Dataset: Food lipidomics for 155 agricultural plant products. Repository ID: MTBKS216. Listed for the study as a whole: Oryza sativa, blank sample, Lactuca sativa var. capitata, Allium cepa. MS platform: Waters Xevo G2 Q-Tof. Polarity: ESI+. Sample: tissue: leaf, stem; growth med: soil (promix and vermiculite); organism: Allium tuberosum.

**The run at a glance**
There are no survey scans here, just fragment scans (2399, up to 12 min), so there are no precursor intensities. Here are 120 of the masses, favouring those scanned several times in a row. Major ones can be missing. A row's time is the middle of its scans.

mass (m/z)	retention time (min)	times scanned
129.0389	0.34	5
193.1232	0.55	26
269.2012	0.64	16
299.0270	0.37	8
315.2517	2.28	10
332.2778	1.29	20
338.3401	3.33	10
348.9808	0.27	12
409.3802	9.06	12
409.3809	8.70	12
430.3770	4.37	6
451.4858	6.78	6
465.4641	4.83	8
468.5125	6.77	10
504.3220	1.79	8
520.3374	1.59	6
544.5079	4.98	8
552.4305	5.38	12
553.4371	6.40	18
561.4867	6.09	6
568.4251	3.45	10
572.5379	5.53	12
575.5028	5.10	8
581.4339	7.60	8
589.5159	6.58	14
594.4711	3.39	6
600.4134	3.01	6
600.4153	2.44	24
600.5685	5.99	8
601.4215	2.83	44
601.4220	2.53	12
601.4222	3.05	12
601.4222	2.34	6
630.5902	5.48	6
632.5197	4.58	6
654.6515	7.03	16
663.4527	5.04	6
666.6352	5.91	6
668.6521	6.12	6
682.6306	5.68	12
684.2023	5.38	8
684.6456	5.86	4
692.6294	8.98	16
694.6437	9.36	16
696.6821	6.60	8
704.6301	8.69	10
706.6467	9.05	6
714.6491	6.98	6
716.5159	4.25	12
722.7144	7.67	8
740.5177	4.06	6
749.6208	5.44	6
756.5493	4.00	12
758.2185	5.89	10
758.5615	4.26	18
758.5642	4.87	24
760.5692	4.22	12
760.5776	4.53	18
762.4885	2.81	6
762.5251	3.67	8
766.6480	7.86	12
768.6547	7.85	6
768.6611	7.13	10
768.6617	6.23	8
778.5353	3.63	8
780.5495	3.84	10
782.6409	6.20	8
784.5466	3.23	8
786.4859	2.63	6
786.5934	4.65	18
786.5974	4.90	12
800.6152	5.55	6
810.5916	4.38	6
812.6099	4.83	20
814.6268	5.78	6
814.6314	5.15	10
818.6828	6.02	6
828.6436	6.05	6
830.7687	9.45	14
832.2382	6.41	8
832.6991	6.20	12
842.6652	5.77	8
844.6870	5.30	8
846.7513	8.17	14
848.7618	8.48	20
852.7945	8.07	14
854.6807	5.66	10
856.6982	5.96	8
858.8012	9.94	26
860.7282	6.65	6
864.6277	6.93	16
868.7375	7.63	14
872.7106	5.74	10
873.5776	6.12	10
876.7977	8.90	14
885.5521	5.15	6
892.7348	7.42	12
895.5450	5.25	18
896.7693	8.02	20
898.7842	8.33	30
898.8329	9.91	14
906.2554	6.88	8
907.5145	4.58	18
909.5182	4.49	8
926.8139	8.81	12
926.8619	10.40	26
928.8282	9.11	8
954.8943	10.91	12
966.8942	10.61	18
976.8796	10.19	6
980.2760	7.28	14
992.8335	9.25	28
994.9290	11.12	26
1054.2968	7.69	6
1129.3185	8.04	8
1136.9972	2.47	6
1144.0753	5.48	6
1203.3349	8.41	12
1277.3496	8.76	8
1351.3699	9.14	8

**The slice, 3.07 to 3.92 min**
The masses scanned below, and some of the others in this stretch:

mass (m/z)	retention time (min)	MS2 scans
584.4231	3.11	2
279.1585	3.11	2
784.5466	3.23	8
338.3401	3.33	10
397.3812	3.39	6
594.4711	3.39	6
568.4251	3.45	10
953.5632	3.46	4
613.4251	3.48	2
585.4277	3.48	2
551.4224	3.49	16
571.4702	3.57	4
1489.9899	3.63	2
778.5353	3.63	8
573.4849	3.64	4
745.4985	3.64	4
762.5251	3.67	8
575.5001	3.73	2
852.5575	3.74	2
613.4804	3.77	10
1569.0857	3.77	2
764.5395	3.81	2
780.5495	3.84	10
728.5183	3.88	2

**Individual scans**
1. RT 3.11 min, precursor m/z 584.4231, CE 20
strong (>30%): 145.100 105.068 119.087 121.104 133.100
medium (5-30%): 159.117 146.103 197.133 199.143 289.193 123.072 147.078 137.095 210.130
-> Unknown.

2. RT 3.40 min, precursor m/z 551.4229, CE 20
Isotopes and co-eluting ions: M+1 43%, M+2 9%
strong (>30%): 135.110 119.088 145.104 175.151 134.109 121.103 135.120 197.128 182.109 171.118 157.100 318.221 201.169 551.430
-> Tentative composition C40H55O+. Some main peaks are unassigned, so the spectrum may be mixed.

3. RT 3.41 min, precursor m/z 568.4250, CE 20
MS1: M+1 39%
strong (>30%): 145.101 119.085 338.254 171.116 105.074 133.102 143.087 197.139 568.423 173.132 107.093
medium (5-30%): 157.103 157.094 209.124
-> Tentative composition C40H55O2+. What was isolated is the M+1 isotope of that ion.

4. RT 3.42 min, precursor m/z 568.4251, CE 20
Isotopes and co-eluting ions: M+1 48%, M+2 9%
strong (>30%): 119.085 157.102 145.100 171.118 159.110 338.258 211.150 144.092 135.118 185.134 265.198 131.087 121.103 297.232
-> Tentative composition C40H55O2+. What was isolated is the M+1 isotope of that ion.

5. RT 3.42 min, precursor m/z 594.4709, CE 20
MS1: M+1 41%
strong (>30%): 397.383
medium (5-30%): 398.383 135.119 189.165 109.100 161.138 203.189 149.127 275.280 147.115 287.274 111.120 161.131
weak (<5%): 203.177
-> [M+NH4]+ of C35H60O6; a weak lead is Daucosterol, CCC(CCC(C)C1CCC2C3CC=C4CC(OC5OC(CO)C(O)C(O)C5O)CCC4(C)C3CCC12C)C(C)C or something close to it.
Annotated peaks:
- 109.100 C8H13+
- 161.131 C12H17+
- 189.165 C14H21+
- 203.177 C15H23+
- 287.274 C21H35+
- 397.383 C29H49+
Chance of each structure for C35H60O6 [M+NH4]+:
- Daucosterol, CCC(CCC(C)C1CCC2C3CC=C4CC(OC5OC(CO)C(O)C(O)C5O)CCC4(C)C3CCC12C)C(C)C, p=36%
- CCC(CCC(C)C1CCC2C3CC=C4C(OC5OC(CO)C(O)C(O)C5O)CCCC4(C)C3CCC12C)C(C)C, p=5%
- CCC(CCC(C)C1CCC2C3CC=C4CC(OC5OC(O)C(O)C(O)C5CO)CCC4(C)C3CCC12C)C(C)C, p=4%
- CCC(CCC(C)C1CCC2C3CC=C4CC(OC5OC(CO)C(O)C(O)C5O)CCC4(C)C3CC(C)C12)C(C)C, p=4%
- not listed, p=51%

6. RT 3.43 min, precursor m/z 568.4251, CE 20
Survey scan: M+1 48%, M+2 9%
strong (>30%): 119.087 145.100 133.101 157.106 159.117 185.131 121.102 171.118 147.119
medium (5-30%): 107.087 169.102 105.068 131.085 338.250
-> Tentative composition C40H55O2+. What was isolated is the M+1 isotope of that ion.

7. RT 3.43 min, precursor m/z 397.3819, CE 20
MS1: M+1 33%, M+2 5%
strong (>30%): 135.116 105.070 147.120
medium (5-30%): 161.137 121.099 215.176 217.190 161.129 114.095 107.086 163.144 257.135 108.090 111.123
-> Tentative composition C29H49+. May be an in-source fragment. Some main peaks are unassigned, so the spectrum may be mixed.

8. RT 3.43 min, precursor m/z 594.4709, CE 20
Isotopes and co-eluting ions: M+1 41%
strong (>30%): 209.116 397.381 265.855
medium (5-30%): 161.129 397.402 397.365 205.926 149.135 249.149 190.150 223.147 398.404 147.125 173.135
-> [M+NH4]+ of C35H60O6; a weak lead is Daucosterol, CCC(CCC(C)C1CCC2C3CC=C4CC(OC5OC(CO)C(O)C(O)C5O)CCC4(C)C3CCC12C)C(C)C or something close to it.
Annotated peaks:
- 173.135 C13H17+
- 209.116 C12H17O3+
- 223.147 C17H19+
- 249.149 C15H21O3+
- 397.365 C25H49O3+
- 397.381 C29H49+
- 397.402 C26H53O2+
- 398.404 C25H52NO2+

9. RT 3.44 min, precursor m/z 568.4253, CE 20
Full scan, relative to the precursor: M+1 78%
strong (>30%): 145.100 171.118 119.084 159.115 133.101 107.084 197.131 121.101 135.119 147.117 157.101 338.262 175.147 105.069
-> Composition C40H55O2+; not identified further. What was isolated is the M+1 isotope of that ion.

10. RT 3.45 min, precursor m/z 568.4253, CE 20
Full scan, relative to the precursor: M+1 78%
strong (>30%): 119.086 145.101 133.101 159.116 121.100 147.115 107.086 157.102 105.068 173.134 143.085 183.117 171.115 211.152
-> Tentative composition C40H55O2+. What was isolated is the M+1 isotope of that ion.

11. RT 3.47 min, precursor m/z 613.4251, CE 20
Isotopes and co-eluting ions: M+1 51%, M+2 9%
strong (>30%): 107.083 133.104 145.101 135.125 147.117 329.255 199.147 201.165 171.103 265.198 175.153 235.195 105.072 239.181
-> Unassigned.

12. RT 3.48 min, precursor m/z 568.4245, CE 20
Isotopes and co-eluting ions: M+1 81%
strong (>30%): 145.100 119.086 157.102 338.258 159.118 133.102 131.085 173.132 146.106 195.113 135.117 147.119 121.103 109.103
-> Tentative composition C40H55O2+. What was isolated is the M+1 isotope of that ion.

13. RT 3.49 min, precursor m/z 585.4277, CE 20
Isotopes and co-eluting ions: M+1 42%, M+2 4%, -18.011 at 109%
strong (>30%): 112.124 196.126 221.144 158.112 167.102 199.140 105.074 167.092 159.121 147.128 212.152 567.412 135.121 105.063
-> Tentative composition C40H57O3+. Another ion of the same compound would help confirm this. Some main peaks are unassigned, so the spectrum may be mixed.

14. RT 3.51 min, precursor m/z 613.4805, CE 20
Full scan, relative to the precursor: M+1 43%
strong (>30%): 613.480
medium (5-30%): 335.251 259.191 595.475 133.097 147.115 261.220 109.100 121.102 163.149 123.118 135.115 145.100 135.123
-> Tentative composition C39H65O5+.

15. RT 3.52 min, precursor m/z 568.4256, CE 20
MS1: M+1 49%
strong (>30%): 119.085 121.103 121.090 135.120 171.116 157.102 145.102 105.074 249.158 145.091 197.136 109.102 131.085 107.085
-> Tentative composition C40H55O2+. What was isolated is the M+1 isotope of that ion.

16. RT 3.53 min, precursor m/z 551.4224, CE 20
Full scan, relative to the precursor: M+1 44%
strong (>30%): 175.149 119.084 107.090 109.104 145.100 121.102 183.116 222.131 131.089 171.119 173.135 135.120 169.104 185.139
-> Tentative composition C40H55O+. Some main peaks are unassigned, so the spectrum may be mixed.

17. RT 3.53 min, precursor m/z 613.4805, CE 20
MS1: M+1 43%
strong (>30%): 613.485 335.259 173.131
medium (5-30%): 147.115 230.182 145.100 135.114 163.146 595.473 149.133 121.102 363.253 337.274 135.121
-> C39H65O5+; most likely C39H64O5 as [M+H]+. No structure assigned.
Annotated peaks:
- 145.100 C11H13+
- 147.115 C11H15+
- 149.133 C11H17+
- 163.146 C12H19+
- 173.131 C13H17+
- 335.259 C21H35O3+
- 337.274 C21H37O3+
- 363.253 C22H35O4+
- 595.473 C39H63O4+ loss of H2O
- 613.485 precursor

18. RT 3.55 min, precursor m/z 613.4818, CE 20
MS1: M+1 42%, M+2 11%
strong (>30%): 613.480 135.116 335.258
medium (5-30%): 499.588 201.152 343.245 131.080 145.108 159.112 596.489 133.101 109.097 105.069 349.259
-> Tentative composition C39H65O5+. A better scan would help confirm this.

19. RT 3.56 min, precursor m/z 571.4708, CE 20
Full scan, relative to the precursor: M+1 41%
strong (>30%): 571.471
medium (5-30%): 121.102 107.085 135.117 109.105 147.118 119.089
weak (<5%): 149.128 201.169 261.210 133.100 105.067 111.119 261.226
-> Tentative composition C37H63O4+. A better scan would help confirm this.
Annotated peaks:
- 107.085 C8H11+
- 111.119 C8H15+
- 133.100 C10H13+
- 135.117 C10H15+
- 147.118 C11H15+
- 571.471 precursor

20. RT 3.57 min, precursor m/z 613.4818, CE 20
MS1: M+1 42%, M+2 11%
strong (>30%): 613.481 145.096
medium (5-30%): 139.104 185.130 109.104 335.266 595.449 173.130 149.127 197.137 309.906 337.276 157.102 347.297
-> Tentative composition C39H65O5+. A better scan would help confirm this.

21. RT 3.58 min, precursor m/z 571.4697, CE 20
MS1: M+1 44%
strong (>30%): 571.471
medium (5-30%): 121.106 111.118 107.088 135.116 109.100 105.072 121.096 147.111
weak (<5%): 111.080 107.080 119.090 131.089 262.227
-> Tentative composition C37H63O4+.

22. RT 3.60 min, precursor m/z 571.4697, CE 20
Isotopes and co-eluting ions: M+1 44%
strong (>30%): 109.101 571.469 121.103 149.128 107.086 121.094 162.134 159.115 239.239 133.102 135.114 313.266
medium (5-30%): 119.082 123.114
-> Tentative composition C37H63O4+. Some main peaks are unassigned, so the spectrum may be mixed.

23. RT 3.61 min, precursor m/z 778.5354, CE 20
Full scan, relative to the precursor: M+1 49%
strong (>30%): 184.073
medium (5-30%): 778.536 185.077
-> C44H77NO8P+; most likely C44H76NO8P as [M+H]+. No structure assigned.
Annotated peaks:
- 184.073 C5H15NO4P+
- 778.536 precursor

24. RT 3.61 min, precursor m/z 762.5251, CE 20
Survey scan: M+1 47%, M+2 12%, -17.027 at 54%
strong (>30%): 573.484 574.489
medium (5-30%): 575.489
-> Fragments are those of a phosphatidylglycerol (or its isomer BMP). Mass fits PG 34:3, C40H73O10P, as [M+NH4]+.

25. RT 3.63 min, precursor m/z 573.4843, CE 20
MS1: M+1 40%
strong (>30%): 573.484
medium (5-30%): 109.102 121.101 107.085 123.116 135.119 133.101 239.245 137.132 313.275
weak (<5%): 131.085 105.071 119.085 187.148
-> Tentative composition C37H65O4+.
Annotated peaks:
- 105.071 C8H9+
- 107.085 C8H11+
- 109.102 C8H13+
- 119.085 C9H11+
- 123.116 C9H15+
- 131.085 C10H11+
- 133.101 C10H13+
- 137.132 C10H17+
- 187.148 C14H19+
- 313.275 C19H37O3+
- 573.484 precursor

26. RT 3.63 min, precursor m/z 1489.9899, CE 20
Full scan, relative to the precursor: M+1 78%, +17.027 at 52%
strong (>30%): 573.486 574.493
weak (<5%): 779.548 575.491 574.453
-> Comes out with scan 24, and together they fit one molecule, C40H73O10P, as [M+NH4]+ there and [2M+H]+ here. The ion is then C80H147O20P2+.

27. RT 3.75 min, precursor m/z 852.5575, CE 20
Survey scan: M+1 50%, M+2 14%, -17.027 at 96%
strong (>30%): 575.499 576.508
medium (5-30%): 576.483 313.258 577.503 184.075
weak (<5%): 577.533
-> Tentative composition C43H83NO13P+.
Annotated peaks:
- 576.483 C32H66NO7+

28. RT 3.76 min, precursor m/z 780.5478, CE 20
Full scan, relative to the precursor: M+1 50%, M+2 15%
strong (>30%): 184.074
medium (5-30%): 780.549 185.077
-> Likely the lipid PC 36:5 (C44H78NO8P, [M+H]+). A better scan would help confirm this.

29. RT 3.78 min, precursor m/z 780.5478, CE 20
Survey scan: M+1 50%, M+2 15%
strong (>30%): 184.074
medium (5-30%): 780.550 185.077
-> Likely the lipid PC 36:5 (C44H78NO8P, [M+H]+). A better scan would help confirm this.

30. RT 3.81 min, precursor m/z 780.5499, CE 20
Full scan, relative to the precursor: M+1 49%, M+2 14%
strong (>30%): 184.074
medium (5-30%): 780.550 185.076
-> Likely the lipid PC 36:5 (C44H78NO8P, [M+H]+). A better scan would help confirm this.

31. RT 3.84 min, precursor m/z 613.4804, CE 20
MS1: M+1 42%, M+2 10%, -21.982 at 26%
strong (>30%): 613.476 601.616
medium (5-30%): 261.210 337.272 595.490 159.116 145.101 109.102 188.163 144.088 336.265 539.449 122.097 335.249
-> Composition C39H65O5+; not identified further. A better scan would help confirm this.

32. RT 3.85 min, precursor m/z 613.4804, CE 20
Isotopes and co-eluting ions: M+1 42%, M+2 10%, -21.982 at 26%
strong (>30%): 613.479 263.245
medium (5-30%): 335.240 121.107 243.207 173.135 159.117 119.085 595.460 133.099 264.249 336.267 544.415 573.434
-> Composition C39H65O5+; not identified further. A better scan would help confirm this.

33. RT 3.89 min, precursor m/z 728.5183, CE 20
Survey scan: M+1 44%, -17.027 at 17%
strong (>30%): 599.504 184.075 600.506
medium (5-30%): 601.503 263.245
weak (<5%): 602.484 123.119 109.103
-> Tentative composition C40H75NO8P+.
Annotated peaks:
- 599.504 C39H67O4+

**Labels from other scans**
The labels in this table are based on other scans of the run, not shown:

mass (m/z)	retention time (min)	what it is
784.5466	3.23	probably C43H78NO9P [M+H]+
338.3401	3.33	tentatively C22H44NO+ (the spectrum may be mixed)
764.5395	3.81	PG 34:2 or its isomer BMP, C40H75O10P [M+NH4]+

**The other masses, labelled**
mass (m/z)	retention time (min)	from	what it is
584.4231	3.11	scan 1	unknown
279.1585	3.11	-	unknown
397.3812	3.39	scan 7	tentatively C29H49+ (the spectrum may be mixed)
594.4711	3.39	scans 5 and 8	tentatively Daucosterol or an isomer, C35H60O6 [M+NH4]+
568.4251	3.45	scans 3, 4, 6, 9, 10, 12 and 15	perhaps an isotope peak of C40H55O2+
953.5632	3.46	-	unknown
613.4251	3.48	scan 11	unknown
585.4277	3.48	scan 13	tentatively C40H57O3+ (the spectrum may be mixed)
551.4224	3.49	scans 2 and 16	tentatively C40H55O+ (the spectrum may be mixed)
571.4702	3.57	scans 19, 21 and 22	tentatively C37H63O4+
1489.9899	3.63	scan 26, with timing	probably [2M+H]+ of the molecule that gives 762.5251 (PG 34:3 or its isomer BMP)
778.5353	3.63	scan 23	probably C44H76NO8P [M+H]+
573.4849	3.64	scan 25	tentatively C37H65O4+
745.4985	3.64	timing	probably [M+H]+ of the molecule that gives 762.5251 (PG 34:3 or its isomer BMP)
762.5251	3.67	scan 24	PG 34:3 or its isomer BMP, C40H73O10P [M+NH4]+
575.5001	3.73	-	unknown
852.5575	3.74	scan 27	tentatively C43H83NO13P+
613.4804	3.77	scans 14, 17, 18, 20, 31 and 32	probably C39H64O5 [M+H]+
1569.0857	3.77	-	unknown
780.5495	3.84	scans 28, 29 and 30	likely PC 36:5, C44H78NO8P [M+H]+
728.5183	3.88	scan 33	tentatively C40H75NO8P+

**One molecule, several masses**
- At 3.67 min, 3 masses probably come from one molecule, PG 34:3 or its isomer BMP (C40H73O10P): 762.5251 [M+NH4]+, 745.4985 [M+H]+ and 1489.9899 [2M+H]+.